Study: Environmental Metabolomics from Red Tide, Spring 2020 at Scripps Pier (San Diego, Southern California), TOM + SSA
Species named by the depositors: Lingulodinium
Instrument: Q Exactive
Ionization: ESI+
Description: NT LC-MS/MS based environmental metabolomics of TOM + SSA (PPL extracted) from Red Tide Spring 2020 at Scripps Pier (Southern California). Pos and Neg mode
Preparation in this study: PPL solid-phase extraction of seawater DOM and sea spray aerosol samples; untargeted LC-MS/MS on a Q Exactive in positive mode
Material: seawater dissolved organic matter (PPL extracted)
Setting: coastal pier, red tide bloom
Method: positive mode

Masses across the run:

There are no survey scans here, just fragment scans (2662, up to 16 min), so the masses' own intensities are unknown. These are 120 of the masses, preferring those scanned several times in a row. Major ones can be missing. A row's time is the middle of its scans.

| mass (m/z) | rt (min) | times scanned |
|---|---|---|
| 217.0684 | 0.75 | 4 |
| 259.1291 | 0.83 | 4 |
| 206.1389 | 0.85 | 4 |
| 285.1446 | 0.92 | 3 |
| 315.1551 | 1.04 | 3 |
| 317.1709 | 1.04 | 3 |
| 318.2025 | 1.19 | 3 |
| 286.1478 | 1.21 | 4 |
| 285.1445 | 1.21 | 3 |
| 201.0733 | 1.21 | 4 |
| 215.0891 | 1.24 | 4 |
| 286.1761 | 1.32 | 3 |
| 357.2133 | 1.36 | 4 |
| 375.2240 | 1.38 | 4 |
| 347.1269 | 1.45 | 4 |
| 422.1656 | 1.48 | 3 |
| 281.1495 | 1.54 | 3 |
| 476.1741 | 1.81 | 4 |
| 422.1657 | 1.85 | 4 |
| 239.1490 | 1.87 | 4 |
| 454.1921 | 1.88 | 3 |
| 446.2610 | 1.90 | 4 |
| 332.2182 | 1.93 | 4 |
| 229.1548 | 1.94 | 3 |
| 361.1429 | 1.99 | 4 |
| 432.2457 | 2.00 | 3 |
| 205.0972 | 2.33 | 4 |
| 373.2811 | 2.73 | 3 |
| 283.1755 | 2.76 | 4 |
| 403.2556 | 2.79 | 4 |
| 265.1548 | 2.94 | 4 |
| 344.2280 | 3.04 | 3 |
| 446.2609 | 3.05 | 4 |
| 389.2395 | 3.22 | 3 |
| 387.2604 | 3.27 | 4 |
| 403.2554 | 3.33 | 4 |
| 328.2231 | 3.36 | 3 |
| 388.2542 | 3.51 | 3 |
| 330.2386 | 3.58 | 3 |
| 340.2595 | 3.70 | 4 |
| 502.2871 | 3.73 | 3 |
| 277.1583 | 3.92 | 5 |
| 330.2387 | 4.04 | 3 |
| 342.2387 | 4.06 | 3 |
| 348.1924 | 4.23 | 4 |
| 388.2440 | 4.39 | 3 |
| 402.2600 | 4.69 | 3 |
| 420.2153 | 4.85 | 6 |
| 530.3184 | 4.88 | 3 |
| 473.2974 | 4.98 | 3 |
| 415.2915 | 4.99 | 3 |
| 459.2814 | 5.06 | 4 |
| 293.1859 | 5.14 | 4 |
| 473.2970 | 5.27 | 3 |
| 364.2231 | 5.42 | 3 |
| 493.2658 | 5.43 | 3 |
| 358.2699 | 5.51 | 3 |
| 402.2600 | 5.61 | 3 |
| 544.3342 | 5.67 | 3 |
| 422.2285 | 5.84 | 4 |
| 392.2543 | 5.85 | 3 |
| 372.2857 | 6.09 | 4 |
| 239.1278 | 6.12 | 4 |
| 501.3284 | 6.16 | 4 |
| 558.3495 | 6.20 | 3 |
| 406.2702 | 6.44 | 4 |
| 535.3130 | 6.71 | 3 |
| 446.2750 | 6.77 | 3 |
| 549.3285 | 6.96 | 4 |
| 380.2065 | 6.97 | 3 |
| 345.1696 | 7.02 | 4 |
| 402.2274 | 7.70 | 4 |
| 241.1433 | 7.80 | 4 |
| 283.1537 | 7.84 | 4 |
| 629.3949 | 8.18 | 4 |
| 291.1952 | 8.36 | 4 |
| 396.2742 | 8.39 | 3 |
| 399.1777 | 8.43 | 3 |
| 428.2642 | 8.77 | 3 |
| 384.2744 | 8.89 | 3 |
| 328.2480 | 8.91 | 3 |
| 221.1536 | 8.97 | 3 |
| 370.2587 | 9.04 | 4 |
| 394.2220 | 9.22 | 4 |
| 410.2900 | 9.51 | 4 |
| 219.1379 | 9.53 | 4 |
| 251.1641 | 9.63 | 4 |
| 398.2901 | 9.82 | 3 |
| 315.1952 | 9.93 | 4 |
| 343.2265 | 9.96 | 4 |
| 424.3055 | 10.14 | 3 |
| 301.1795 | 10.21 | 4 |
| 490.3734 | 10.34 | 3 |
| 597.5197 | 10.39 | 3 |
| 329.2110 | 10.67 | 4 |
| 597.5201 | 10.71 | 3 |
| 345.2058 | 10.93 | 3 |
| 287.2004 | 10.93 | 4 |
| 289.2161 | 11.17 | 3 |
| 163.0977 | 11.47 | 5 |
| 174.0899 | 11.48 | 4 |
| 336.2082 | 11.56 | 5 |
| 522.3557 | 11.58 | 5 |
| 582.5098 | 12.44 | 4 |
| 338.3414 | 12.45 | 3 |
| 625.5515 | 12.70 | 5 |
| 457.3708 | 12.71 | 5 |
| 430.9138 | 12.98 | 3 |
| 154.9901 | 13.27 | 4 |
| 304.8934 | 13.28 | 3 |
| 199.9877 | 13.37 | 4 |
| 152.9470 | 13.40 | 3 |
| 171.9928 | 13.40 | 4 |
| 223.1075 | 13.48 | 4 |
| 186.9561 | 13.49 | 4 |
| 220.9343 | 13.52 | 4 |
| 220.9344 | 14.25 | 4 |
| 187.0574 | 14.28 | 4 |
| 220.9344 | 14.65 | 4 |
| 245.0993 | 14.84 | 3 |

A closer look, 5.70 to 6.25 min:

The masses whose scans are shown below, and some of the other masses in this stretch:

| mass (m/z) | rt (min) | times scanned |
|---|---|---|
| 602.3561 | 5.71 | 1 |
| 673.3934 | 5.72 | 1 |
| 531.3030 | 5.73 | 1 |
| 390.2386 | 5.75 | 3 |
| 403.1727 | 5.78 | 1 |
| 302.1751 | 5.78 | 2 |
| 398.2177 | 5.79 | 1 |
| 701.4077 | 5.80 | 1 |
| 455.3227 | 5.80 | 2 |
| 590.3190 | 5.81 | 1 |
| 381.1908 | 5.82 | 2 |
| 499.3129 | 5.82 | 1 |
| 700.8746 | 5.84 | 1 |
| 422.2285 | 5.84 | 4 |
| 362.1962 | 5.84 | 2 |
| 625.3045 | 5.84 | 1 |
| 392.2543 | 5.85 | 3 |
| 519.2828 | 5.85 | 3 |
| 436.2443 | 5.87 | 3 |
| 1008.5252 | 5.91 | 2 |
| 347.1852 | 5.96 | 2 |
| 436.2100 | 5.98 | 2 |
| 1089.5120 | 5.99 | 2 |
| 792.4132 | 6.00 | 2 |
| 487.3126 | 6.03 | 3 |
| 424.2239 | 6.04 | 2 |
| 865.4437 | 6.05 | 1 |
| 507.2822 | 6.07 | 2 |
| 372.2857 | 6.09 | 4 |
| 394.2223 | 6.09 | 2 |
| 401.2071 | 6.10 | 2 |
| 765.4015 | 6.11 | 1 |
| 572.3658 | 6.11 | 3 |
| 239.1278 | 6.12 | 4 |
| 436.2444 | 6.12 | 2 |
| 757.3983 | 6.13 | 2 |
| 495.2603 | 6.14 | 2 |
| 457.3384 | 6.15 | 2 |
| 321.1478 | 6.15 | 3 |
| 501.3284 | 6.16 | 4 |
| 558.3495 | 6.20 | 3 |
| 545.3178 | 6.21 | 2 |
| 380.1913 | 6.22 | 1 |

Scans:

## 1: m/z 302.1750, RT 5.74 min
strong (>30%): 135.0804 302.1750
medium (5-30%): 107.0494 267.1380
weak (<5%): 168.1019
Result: Ion formula C18H24NO3+; adduct and structure open. Class: Benzene and substituted derivatives.

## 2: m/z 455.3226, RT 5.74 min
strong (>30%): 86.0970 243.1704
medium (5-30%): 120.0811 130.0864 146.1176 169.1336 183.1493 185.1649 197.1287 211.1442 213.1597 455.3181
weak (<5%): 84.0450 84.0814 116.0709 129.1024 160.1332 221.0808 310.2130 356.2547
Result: Tentative composition C23H43N4O5+.

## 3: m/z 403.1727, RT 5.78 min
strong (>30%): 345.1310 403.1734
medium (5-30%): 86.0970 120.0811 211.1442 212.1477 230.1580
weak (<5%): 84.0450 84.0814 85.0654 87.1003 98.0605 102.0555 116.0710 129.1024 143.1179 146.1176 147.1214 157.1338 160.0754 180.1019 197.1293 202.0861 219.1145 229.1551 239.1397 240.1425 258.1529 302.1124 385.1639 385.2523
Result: Low-mass fragments fit 146.1176 C7H16NO2+, 116.0710 C5H10NO2+, 86.0970 C5H12N+, 84.0450 C4H6NO+. Ranked ion formulas (unconfirmed): C18H31N2O4S2+ 0.14.

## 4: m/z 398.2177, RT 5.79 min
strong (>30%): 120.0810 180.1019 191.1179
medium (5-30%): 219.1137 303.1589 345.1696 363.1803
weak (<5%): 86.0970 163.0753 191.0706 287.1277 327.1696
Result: Precursor loses H2O + NH3 to 363.1803. Tentative composition C20H32NO7+. Another ion of the same compound would help confirm this.

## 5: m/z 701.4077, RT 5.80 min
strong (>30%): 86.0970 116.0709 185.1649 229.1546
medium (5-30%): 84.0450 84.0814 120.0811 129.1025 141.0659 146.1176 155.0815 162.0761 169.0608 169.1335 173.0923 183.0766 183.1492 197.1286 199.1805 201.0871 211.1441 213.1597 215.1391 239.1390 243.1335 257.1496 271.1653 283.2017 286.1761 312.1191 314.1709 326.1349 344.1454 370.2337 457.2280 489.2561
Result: Low-mass fragments fit 173.0923 C7H13N2O3+, 146.1176 C7H16NO2+, 116.0709 C5H10NO2+, 86.0970 C5H12N+, 84.0450 C4H6NO+. Ranked ion formulas (unconfirmed): C41H54FN4O5+ 0.29; C32H57N6O11+ 0.11.

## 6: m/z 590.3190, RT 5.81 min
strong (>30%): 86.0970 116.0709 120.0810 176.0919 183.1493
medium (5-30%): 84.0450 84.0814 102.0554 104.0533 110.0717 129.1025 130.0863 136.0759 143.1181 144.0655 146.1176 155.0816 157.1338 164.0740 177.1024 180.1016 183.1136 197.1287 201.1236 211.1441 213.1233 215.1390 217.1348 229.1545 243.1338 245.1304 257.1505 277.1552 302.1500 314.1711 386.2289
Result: Low-mass fragments fit 136.0759 C8H10NO+, 129.1025 C6H13N2O+, 116.0709 C5H10NO2+, 86.0970 C5H12N+, 84.0450 C4H6NO+. Ranked ion formulas (unconfirmed): C29H44N5O8+ 0.10.

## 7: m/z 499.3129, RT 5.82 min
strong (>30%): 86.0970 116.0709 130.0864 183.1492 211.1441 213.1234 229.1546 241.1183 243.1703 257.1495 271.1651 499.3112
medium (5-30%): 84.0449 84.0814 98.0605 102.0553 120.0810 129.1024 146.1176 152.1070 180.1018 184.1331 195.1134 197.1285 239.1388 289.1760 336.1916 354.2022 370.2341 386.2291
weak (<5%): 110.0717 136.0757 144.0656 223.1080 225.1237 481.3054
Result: Tentative composition C24H43N4O7+.

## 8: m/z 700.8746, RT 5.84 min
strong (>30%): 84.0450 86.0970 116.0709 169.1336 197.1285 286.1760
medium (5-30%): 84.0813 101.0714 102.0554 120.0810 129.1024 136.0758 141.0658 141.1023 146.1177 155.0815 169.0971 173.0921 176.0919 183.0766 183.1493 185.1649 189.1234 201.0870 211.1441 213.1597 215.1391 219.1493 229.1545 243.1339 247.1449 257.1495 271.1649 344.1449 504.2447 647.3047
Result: Low-mass fragments fit 169.1336 C9H17N2O+, 129.1024 C6H13N2O+, 116.0709 C5H10NO2+, 86.0970 C5H12N+, 84.0450 C4H6NO+.

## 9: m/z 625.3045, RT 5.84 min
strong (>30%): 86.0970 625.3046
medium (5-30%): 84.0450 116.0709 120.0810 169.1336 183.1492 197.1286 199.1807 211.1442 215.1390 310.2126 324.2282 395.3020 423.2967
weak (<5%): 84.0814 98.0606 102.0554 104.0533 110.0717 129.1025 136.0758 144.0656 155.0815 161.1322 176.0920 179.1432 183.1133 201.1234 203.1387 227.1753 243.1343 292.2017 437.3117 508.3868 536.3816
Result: Low-mass fragments fit 169.1336 C9H17N2O+, 129.1025 C6H13N2O+, 116.0709 C5H10NO2+, 86.0970 C5H12N+, 84.0450 C4H6NO+.

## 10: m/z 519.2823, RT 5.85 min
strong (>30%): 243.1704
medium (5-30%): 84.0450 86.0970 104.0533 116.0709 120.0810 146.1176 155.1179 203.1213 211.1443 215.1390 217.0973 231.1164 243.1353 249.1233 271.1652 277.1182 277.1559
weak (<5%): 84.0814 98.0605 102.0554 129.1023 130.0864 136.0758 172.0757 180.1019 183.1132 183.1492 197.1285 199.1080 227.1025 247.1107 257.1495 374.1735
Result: Low-mass fragments fit 155.1179 C8H15N2O+, 146.1176 C7H16NO2+, 116.0709 C5H10NO2+, 86.0970 C5H12N+, 84.0450 C4H6NO+.

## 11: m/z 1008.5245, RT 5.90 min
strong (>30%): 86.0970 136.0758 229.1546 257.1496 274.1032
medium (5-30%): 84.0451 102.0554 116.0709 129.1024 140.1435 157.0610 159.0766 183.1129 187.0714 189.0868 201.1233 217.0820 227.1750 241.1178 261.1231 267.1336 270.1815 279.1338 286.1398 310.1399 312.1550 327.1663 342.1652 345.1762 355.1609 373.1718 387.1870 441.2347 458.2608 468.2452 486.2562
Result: Tentative composition C46H74N9O16+.

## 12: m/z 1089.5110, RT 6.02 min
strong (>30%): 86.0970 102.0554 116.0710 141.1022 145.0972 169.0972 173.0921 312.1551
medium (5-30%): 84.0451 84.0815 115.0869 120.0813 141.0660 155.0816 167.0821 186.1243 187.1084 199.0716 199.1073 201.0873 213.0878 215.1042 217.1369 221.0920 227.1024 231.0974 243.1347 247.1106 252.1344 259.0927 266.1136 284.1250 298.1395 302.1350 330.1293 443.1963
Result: Low-mass fragments fit 173.0921 C7H13N2O3+, 169.0972 C8H13N2O2+, 141.1022 C7H13N2O+, 116.0710 C5H10NO2+, 86.0970 C5H12N+.

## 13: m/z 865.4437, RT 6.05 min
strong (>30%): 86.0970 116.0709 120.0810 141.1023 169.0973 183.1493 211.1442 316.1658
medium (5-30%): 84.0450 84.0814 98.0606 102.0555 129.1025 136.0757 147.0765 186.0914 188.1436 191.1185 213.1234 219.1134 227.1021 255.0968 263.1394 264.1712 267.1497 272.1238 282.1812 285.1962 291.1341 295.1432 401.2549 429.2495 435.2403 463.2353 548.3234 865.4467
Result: Low-mass fragments fit 169.0973 C8H13N2O2+, 141.1023 C7H13N2O+, 116.0709 C5H10NO2+, 86.0970 C5H12N+, 84.0450 C4H6NO+.

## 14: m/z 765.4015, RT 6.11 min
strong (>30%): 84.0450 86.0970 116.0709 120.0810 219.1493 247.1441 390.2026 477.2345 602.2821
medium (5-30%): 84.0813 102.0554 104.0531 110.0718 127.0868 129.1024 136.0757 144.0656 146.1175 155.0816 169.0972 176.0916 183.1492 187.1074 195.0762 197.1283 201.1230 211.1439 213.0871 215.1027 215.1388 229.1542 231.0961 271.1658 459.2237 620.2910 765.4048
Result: Ion C36H57N6O12+, likely [M+H]+ of C36H56N6O12; structure open.

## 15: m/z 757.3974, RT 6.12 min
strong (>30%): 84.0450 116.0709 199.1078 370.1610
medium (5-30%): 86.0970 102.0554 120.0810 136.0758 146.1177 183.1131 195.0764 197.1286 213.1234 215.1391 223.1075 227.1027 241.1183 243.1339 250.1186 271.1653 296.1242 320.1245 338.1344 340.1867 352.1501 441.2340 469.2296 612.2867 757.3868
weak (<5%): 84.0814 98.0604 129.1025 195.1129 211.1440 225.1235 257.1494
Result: Low-mass fragments fit 136.0758 C8H10NO+, 116.0709 C5H10NO2+, 102.0554 C4H8NO2+, 86.0970 C5H12N+, 84.0450 C4H6NO+.

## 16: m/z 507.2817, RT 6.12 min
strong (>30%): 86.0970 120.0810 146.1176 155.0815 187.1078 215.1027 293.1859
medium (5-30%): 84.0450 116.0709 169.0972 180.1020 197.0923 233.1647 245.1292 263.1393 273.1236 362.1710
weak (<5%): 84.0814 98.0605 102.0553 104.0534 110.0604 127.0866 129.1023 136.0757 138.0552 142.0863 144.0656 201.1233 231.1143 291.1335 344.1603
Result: Low-mass fragments fit 155.0815 C7H11N2O2+, 146.1176 C7H16NO2+, 116.0709 C5H10NO2+, 86.0970 C5H12N+, 84.0450 C4H6NO+. Ranked ion formulas (unconfirmed): C25H39N4O7+ 0.15.

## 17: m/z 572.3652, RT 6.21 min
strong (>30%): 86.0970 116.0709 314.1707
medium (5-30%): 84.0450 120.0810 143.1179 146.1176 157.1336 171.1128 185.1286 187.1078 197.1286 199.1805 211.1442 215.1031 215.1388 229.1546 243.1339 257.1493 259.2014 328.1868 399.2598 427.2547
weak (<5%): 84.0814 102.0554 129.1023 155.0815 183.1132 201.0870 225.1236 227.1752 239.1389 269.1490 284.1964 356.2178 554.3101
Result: Ion C27H50N5O8+, likely [M+H]+ of C27H49N5O8; structure open.

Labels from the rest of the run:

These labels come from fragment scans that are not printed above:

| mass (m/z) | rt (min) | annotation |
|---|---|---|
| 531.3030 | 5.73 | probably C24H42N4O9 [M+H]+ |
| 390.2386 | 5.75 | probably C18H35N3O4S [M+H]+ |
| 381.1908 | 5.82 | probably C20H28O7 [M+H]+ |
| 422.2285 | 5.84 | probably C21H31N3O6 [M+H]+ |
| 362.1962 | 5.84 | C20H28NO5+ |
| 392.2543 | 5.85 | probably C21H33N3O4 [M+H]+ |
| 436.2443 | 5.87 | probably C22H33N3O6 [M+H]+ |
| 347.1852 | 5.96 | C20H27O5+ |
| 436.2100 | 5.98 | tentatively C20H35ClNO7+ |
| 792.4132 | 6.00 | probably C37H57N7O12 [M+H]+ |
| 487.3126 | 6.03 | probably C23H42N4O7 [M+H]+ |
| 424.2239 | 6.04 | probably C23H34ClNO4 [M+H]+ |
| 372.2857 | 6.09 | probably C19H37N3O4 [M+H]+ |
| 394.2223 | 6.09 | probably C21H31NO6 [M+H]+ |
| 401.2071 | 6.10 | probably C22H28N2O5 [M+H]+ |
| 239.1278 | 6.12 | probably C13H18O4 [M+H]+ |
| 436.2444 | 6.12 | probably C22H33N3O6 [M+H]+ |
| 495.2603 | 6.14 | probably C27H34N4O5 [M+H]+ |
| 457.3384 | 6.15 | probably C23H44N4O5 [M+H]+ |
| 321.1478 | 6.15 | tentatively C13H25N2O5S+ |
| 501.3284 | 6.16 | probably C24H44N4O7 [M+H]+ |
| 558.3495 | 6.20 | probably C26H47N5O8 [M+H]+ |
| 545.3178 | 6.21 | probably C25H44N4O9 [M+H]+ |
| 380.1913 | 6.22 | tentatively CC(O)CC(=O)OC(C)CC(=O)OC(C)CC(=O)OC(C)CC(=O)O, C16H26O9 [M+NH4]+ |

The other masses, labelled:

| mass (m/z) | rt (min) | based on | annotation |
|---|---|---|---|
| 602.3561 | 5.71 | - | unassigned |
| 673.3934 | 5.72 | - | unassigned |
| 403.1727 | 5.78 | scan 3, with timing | probably [M+Na]+ of the molecule that gives 381.1908 (C20H28O7) |
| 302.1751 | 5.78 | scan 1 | C18H24NO3+ |
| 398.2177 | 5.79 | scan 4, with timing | probably [M+NH4]+ of the molecule that gives 381.1908 (C20H28O7) |
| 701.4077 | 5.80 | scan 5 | unassigned |
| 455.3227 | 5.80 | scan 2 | tentatively C23H43N4O5+ |
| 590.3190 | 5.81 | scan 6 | unassigned |
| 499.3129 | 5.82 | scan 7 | tentatively C24H43N4O7+ |
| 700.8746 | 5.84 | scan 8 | unassigned |
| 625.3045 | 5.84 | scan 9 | unassigned |
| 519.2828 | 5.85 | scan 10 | unassigned |
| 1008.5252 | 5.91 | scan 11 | tentatively C46H74N9O16+ |
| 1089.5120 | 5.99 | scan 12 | unassigned |
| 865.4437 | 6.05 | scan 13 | unassigned |
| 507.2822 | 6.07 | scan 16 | unassigned |
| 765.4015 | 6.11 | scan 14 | probably C36H56N6O12 [M+H]+ |
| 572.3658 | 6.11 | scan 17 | probably C27H49N5O8 [M+H]+ |
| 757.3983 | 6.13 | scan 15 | unassigned |

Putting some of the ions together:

- At 5.82 min, 3 masses probably come from one molecule, C20H28O7: 381.1908 [M+H]+, 403.1727 [M+Na]+ and 398.2177 [M+NH4]+.